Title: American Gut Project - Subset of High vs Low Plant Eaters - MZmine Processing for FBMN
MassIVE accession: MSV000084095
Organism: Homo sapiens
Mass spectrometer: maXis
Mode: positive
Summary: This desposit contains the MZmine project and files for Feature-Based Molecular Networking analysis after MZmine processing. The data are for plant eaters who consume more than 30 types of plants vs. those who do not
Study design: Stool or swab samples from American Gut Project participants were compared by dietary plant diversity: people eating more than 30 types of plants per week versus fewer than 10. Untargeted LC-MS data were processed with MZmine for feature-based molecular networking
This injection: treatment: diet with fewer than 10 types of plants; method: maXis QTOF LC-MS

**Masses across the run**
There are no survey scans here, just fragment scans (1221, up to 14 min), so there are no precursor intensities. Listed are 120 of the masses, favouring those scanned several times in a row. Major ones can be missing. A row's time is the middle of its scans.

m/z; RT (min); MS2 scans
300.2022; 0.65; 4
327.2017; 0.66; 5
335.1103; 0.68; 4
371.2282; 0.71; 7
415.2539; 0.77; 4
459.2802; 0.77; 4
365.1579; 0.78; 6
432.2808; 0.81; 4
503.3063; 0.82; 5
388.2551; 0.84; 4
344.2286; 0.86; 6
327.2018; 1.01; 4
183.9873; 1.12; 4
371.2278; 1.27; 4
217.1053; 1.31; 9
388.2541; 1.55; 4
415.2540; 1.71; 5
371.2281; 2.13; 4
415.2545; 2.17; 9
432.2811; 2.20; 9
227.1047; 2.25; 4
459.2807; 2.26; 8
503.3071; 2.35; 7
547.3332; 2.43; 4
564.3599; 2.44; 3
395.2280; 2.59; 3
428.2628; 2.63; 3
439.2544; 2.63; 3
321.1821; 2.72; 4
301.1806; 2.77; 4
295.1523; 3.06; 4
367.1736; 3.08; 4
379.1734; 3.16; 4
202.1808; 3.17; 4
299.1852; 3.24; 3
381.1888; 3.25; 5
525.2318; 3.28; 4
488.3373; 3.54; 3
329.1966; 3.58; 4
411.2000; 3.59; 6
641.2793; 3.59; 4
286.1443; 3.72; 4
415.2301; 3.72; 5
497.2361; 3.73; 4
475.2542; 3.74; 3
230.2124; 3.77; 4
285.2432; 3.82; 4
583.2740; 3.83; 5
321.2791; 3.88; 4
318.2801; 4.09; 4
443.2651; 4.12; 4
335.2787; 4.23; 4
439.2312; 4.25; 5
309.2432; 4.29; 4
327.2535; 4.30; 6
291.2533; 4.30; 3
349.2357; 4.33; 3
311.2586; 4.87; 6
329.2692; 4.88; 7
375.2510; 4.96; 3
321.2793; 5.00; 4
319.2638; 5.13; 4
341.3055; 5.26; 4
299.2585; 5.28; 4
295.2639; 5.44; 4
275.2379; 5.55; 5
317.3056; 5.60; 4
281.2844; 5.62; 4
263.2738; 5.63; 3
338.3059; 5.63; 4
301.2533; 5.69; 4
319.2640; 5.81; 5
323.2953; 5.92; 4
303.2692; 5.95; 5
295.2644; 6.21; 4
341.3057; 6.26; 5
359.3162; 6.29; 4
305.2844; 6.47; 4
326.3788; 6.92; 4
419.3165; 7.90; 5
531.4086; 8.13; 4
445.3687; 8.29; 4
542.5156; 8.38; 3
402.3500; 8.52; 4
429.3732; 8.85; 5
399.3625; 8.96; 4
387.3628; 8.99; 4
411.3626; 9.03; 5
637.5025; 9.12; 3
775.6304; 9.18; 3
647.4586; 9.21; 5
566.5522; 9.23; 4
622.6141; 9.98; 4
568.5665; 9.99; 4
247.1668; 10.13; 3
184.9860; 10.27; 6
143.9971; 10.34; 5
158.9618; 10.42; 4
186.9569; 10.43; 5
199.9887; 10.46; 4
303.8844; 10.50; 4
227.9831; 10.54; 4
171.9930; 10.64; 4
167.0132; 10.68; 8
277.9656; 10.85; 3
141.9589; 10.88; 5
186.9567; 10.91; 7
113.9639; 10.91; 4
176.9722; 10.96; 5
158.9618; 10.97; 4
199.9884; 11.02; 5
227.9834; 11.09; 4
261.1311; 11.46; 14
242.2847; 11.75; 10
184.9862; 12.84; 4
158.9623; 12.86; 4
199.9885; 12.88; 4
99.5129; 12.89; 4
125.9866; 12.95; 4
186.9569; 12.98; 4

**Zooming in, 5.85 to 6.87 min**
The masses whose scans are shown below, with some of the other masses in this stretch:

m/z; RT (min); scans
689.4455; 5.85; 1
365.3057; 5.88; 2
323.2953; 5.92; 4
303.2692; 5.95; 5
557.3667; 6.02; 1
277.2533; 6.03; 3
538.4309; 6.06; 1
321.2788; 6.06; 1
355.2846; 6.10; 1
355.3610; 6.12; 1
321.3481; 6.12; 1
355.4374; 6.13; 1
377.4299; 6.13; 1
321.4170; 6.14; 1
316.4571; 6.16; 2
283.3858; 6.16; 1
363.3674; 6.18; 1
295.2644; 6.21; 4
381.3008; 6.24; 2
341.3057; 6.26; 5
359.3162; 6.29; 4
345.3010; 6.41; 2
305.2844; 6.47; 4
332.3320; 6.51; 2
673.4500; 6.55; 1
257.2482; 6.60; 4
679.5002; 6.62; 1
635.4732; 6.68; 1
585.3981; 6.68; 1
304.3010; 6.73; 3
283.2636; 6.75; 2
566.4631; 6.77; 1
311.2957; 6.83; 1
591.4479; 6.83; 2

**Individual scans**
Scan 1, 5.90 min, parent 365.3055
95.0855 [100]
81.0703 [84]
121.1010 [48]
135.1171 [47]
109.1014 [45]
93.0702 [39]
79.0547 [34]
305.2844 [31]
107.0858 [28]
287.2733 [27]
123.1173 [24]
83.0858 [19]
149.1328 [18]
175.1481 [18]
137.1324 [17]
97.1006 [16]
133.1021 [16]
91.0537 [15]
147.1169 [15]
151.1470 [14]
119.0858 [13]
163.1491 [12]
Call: The ion is C23H41O3+.
Peaks:
305.2844 C21H37O+ loss of C2H4O2
287.2733 C21H35+ loss of C2H6O3
175.1481 C13H19+
163.1491 C12H19+
149.1328 C11H17+
147.1169 C11H15+
137.1324 C10H17+
135.1171 C10H15+
133.1021 C10H13+
123.1173 C9H15+
121.1010 C9H13+
119.0858 C9H11+
109.1014 C8H13+
107.0858 C8H11+
97.1006 C7H13+
95.0855 C7H11+
93.0702 C7H9+
91.0537 C7H7+
83.0858 C6H11+
81.0703 C6H9+
79.0547 C6H7+

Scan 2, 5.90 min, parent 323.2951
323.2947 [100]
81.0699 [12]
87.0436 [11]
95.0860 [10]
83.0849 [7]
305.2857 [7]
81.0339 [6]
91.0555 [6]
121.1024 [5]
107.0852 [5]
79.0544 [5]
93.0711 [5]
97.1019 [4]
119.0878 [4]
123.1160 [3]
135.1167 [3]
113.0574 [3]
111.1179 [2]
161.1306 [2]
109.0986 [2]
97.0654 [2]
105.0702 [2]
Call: The ion is C21H39O2+.
Peaks:
323.2947 C21H39O2+ (precursor)
135.1167 C10H15+
111.1179 C8H15+
107.0852 C8H11+
105.0702 C8H9+
97.1019 C7H13+
97.0654 C6H9O+
95.0860 C7H11+
87.0436 C4H7O2+
83.0849 C6H11+
81.0699 C6H9+
81.0339 C5H5O+
79.0544 C6H7+

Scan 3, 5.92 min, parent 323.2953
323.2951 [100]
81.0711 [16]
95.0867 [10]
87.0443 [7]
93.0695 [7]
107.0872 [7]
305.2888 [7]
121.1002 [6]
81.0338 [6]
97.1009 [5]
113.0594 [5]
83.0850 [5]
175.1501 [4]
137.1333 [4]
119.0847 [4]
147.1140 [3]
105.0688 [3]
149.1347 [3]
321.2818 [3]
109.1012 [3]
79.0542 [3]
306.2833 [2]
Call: The ion is C21H39O2+. This scan alone may not settle the call.

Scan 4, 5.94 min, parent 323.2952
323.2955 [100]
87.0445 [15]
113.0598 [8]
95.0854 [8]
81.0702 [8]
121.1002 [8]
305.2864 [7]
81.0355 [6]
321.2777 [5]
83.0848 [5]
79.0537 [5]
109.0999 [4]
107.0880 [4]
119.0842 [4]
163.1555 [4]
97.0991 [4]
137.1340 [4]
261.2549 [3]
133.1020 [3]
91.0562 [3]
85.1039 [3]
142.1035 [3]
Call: The ion is C21H39O2+.

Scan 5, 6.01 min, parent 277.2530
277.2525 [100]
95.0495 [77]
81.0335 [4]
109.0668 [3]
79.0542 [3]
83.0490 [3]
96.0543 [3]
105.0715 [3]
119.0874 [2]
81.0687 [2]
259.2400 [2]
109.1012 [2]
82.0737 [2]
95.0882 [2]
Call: The ion is C19H33O+.
Peaks:
277.2525 C19H33O+ (precursor)
95.0495 C6H7O+
83.0490 C5H7O+
81.0335 C5H5O+
79.0542 C6H7+

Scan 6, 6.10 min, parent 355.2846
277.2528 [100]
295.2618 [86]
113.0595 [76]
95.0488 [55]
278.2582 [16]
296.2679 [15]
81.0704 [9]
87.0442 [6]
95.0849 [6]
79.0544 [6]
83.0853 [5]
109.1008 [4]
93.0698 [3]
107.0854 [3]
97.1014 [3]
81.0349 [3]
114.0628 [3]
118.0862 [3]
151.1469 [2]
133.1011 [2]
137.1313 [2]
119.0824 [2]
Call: C21H39O4+; most likely C21H38O4 as [M+H]+. No structure assigned.
Peaks:
277.2528 C19H33O+ loss of C2H6O3
113.0595 C6H9O2+
95.0849 C7H11+
95.0488 C6H7O+
87.0442 C4H7O2+
83.0853 C6H11+
81.0704 C6H9+
79.0544 C6H7+
Possible structures for C21H38O4 [M+H]+ (probability):
Persenone B, CCCCCCCCCCCCCC=CC(=O)CC(O)COC(C)=O, p=0.33
C=CCCCCCCCC(O)C1CC(OC(C)=O)C(CCCCC)O1, p=0.03
other, p=0.64

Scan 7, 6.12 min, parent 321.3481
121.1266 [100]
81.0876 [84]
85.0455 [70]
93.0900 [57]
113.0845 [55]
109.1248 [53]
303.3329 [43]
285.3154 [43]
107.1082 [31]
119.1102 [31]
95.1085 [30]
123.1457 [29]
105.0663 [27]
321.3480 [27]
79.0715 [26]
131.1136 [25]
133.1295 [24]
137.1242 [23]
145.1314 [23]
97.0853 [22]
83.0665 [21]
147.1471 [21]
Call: Low-mass fragments fit 105.0663 C3H9N2O2+. Formula: undetermined. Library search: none.

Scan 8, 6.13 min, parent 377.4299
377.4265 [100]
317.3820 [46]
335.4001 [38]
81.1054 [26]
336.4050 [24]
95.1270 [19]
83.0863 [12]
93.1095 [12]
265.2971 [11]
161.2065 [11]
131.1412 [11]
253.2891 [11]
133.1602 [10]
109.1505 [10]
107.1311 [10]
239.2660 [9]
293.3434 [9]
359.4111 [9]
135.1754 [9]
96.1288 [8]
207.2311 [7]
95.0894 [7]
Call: Formula: undetermined. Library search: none.

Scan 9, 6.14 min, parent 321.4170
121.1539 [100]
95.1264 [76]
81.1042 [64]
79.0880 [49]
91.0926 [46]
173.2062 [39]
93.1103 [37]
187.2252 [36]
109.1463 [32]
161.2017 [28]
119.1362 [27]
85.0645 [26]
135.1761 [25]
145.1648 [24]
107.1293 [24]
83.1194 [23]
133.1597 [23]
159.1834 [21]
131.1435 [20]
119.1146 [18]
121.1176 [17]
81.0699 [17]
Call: Low-mass fragments fit 85.0645 C5H9O+, 81.0699 C6H9+. Formula: undetermined. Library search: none.

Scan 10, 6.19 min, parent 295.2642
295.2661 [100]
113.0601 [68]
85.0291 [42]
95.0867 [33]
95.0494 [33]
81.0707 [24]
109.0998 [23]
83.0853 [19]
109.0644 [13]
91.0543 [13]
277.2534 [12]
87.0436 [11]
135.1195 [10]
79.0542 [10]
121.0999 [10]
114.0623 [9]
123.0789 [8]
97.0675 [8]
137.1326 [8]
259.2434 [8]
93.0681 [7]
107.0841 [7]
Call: Neutral losses: H2O to 277.2534, 2 H2O to 259.2434. Low-mass fragments fit 137.1326 C10H17+, 113.0601 C6H9O2+, 95.0494 C6H7O+, 91.0543 C7H7+, 85.0291 C4H5O2+, 83.0853 C6H11+, 79.0542 C6H7+. Formula: undetermined. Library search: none.

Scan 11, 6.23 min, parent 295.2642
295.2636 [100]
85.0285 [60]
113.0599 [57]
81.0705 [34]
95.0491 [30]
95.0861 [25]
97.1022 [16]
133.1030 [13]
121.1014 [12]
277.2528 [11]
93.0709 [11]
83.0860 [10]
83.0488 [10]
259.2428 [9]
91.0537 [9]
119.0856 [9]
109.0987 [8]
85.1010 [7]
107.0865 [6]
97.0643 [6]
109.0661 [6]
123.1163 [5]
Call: The ion is C19H35O2+.
Peaks:
295.2636 C19H35O2+ (precursor)
277.2528 C19H33O+ loss of H2O
259.2428 C19H31+ loss of 2 H2O
123.1163 C9H15+
121.1014 C9H13+
119.0856 C9H11+
113.0599 C6H9O2+
107.0865 C8H11+
97.1022 C7H13+
97.0643 C6H9O+
95.0861 C7H11+
95.0491 C6H7O+
93.0709 C7H9+
91.0537 C7H7+
85.1010 C6H13+
85.0285 C4H5O2+
83.0860 C6H11+
83.0488 C5H7O+
81.0705 C6H9+

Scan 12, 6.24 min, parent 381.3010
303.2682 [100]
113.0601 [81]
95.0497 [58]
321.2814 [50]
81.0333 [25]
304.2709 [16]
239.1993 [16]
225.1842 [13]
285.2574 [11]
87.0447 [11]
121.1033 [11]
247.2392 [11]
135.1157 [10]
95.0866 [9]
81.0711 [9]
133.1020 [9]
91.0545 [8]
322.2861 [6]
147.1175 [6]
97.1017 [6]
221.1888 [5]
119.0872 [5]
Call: Best ion formula, uncertain: C23H41O4+. This scan alone may not settle the call.
Peaks:
303.2682 C21H35O+ loss of C2H6O3
285.2574 C21H33+
147.1175 C11H15+
133.1020 C10H13+
113.0601 C6H9O2+
97.1017 C7H13+
95.0866 C7H11+
95.0497 C6H7O+
91.0545 C7H7+
87.0447 C4H7O2+
81.0333 C5H5O+
Possible structures for C23H40O4 [M+H]+ (probability):
Persin, CCCCCC=CCC=CCCCCCCCC(=O)CC(O)COC(C)=O, p=0.12
[(5E,12Z)-2-hydroxy-4-oxohenicosa-5,12-dienyl] acetate, CCCCCCCCC=CCCCCCC=CC(=O)CC(O)COC(C)=O, p=0.03
[(2R,5E,15Z)-2-hydroxy-4-oxohenicosa-5,15-dienyl] acetate, CCCCCC=CCCCCCCCCC=CC(=O)CC(O)COC(C)=O, p=0.03
other, p=0.82

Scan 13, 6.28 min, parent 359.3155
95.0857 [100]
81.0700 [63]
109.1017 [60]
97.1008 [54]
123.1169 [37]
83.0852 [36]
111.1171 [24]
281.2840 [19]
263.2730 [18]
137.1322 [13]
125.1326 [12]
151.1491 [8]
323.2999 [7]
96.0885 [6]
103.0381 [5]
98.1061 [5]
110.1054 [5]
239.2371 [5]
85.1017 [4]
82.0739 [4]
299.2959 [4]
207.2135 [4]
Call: C21H43O4+; most likely C21H42O4 as [M+H]+. No structure assigned. Class: Fatty Acyls.
Peaks:
281.2840 C19H37O+ loss of C2H6O3
263.2730 C19H35+
239.2371 C16H31O+
151.1491 C11H19+
137.1322 C10H17+
125.1326 C9H17+
123.1169 C9H15+
111.1171 C8H15+
109.1017 C8H13+
97.1008 C7H13+
95.0857 C7H11+
85.1017 C6H13+
83.0852 C6H11+
81.0700 C6H9+
Possible structures for C21H42O4 [M+H]+ (probability):
CCCCCCCCCCCCCCCC(O)CC(O)COC(C)=O (in silico), p=0.15
other, p=0.85

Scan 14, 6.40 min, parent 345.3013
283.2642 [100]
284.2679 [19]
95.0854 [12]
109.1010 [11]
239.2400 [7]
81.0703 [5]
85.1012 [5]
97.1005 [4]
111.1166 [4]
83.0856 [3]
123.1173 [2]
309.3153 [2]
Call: [M+H]+ of C20H40O4; probably 2-(2-hydroxyethoxy)ethyl hexadecanoate, CCCCCCCCCCCCCCCC(=O)OCCOCCO or a near isomer. Class: Fatty Acyls.
Peaks:
283.2642 C18H35O2+ loss of C2H6O2
109.1010 C8H13+
97.1005 C7H13+
95.0854 C7H11+
85.1012 C6H13+
81.0703 C6H9+

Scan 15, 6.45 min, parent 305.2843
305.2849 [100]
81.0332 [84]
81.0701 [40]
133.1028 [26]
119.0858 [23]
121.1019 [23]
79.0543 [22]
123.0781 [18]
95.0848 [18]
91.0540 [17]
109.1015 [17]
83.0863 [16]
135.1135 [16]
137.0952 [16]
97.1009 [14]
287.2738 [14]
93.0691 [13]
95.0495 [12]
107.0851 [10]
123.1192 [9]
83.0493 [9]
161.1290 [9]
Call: The ion is C21H37O+.
Peaks:
305.2849 C21H37O+ (precursor)
287.2738 C21H35+ loss of H2O
121.1019 C9H13+
119.0858 C9H11+
109.1015 C8H13+
107.0851 C8H11+
97.1009 C7H13+
95.0848 C7H11+
95.0495 C6H7O+
93.0691 C7H9+
91.0540 C7H7+
83.0863 C6H11+
83.0493 C5H7O+
81.0701 C6H9+
81.0332 C5H5O+
79.0543 C6H7+
Possible structures for C21H36O [M+H]+ (probability):
CCCCCCCCCCCC=CCCCCc1ccco1 (in silico), p=0.07
14-methylicos-4-en-1-yn-3-one, C#CC(=O)C=CCCCCCCCCC(C)CCCCCC, p=0.05
9S,10R-Epoxy-1,3Z,6Z-heneicosatriene, C=CC=CCC=CCC1OC1CCCCCCCCCCC, p=0.04
other, p=0.84

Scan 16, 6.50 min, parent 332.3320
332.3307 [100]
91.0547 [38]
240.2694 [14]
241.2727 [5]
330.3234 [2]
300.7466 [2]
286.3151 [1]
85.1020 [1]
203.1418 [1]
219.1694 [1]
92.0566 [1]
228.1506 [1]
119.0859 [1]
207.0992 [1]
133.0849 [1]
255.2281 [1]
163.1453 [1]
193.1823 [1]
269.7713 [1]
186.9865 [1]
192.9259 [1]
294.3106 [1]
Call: Benzyl-dimethyl-tetradecylammonium, CCCCCCCCCCCCCC[N+](C)(C)Cc1ccccc1 or a close isomer (C23H42N, [M]+).
Peaks:
332.3307 C23H42N+ (precursor)
240.2694 C16H34N+ loss of C7H8
91.0547 C7H7+

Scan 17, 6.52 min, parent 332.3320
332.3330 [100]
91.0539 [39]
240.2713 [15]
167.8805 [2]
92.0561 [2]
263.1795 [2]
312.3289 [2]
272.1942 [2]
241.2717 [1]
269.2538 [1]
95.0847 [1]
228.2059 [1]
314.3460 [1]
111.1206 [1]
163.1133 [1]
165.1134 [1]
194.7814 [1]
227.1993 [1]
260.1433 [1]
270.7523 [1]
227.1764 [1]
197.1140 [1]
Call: [M]+ of C23H42N; probably Benzyl-dimethyl-tetradecylammonium, CCCCCCCCCCCCCC[N+](C)(C)Cc1ccccc1 or a near isomer. Class: Benzene and substituted derivatives. This scan alone may not settle the call.
Peaks:
332.3330 C23H42N+ (precursor)
91.0539 C7H7+

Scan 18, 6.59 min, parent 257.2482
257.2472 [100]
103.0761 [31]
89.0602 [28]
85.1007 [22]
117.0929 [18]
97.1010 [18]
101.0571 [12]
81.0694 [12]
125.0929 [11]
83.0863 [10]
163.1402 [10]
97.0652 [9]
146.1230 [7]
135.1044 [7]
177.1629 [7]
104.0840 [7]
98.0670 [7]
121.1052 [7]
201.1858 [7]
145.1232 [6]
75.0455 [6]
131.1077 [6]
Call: C16H33O2+; most likely C16H32O2 as [M+H]+. No structure assigned. Class: Fatty Acyls.
Peaks:
257.2472 C16H33O2+ (precursor)
201.1858 C12H25O2+ loss of C4H8
145.1232 C8H17O2+
131.1077 C7H15O2+
103.0761 C5H11O2+
97.1010 C7H13+
97.0652 C6H9O+
85.1007 C6H13+
83.0863 C6H11+
81.0694 C6H9+
Possible structures for C16H32O2 [M+H]+ (probability):
Methyl pentadecanoate, CCCCCCCCCCCCCCC(=O)OC, p=0.25
Ethyl myristate, CCCCCCCCCCCCCC(=O)OCC, p=0.06
other, p=0.69

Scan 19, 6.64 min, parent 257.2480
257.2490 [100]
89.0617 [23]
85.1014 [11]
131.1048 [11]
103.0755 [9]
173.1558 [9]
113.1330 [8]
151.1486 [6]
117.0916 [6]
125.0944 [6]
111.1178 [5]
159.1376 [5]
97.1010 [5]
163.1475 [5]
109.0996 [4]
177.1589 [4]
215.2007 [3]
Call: C16H33O2+; most likely C16H32O2 as [M+H]+. No structure assigned.

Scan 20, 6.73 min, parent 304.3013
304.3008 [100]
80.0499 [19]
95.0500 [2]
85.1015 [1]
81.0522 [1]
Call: [M]+ of C21H38N; probably Cetylpyridinium, CCCCCCCCCCCCCCCC[n+]1ccccc1 or a near isomer. Class: Pyridines and derivatives. This scan alone may not settle the call.
Peaks:
304.3008 C21H38N+ (precursor)
85.1015 C6H13+
80.0499 C5H6N+

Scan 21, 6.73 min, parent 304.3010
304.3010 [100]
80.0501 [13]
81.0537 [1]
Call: Cetylpyridinium, CCCCCCCCCCCCCCCC[n+]1ccccc1 or a close isomer (C21H38N, [M]+).
Peaks:
304.3010 C21H38N+ (precursor)
80.0501 C5H6N+

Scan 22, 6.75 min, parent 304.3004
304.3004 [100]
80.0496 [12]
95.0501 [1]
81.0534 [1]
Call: The ion is C21H38N+. Class: Pyridines and derivatives.
Peaks:
304.3004 C21H38N+ (precursor)
80.0496 C5H6N+

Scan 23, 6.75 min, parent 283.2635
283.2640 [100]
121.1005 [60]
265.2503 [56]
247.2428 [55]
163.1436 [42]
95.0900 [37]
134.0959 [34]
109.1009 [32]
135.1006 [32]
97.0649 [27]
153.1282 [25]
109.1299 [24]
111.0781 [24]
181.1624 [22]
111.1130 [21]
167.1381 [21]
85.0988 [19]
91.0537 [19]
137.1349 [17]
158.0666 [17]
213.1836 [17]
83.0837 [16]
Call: The ion is C18H35O2+. Possibly formed in the source.

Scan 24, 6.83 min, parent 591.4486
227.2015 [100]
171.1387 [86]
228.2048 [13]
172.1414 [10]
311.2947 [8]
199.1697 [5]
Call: [M+H]+ of C32H62O9; probably CCCCCCCCCCCC(=O)OCCOCCOCCOCCOCCOCCOC(=O)CCCCCCC or a near isomer.
Peaks:
311.2947 C20H39O2+
227.2015 C14H27O2+
199.1697 C12H23O2+
171.1387 C10H19O2+

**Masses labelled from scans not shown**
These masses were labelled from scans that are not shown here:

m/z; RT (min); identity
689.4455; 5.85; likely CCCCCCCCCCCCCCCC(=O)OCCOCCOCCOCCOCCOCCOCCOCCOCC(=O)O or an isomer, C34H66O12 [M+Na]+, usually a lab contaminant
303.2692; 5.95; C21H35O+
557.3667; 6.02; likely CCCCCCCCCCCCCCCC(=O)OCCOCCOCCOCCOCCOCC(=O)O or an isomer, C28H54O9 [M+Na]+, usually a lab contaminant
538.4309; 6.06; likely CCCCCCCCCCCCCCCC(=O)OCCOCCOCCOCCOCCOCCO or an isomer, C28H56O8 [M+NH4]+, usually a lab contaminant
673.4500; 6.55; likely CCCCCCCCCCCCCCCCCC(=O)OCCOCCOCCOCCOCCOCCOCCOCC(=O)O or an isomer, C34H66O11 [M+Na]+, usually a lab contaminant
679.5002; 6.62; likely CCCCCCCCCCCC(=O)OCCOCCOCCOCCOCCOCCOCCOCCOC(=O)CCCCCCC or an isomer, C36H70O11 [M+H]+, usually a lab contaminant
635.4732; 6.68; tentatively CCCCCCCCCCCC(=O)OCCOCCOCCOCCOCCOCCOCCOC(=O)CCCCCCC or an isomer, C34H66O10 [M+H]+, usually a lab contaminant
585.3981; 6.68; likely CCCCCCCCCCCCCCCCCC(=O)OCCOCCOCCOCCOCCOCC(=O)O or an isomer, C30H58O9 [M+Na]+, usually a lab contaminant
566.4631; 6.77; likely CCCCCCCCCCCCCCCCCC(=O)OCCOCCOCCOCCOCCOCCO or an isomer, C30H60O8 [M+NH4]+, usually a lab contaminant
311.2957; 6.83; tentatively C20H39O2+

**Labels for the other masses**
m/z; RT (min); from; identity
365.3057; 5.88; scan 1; C23H41O3+
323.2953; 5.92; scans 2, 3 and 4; C21H39O2+
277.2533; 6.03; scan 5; C19H33O+
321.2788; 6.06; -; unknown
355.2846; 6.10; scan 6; probably C21H38O4 [M+H]+
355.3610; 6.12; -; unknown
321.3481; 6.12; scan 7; unknown
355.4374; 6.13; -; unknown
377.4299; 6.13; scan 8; unknown
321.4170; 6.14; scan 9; unknown
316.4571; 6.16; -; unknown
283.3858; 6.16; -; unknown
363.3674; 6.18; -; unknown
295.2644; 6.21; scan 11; C19H35O2+
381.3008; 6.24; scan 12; tentatively C23H41O4+
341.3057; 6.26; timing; probably [M+H-H2O]+ of the molecule that gives 359.3162 (C21H42O4)
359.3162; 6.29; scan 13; probably C21H42O4 [M+H]+
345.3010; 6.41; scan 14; likely 2-(2-hydroxyethoxy)ethyl hexadecanoate or an isomer, C20H40O4 [M+H]+, usually a lab contaminant
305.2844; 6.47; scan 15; C21H37O+
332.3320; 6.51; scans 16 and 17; Benzyl-dimethyl-tetradecylammonium or an isomer, C23H42N [M]+, usually a lab contaminant
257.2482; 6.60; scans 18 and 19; probably C16H32O2 [M+H]+
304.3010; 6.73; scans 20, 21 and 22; likely Cetylpyridinium or an isomer, C21H38N [M]+, usually a lab contaminant
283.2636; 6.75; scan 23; probably C18H35O2+
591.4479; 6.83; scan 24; likely CCCCCCCCCCCC(=O)OCCOCCOCCOCCOCCOCCOC(=O)CCCCCCC or an isomer, C32H62O9 [M+H]+, usually a lab contaminant

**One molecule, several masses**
- At 6.29 min, 2 masses probably come from one molecule, C21H42O4: 359.3162 [M+H]+ and 341.3057 [M+H-H2O]+.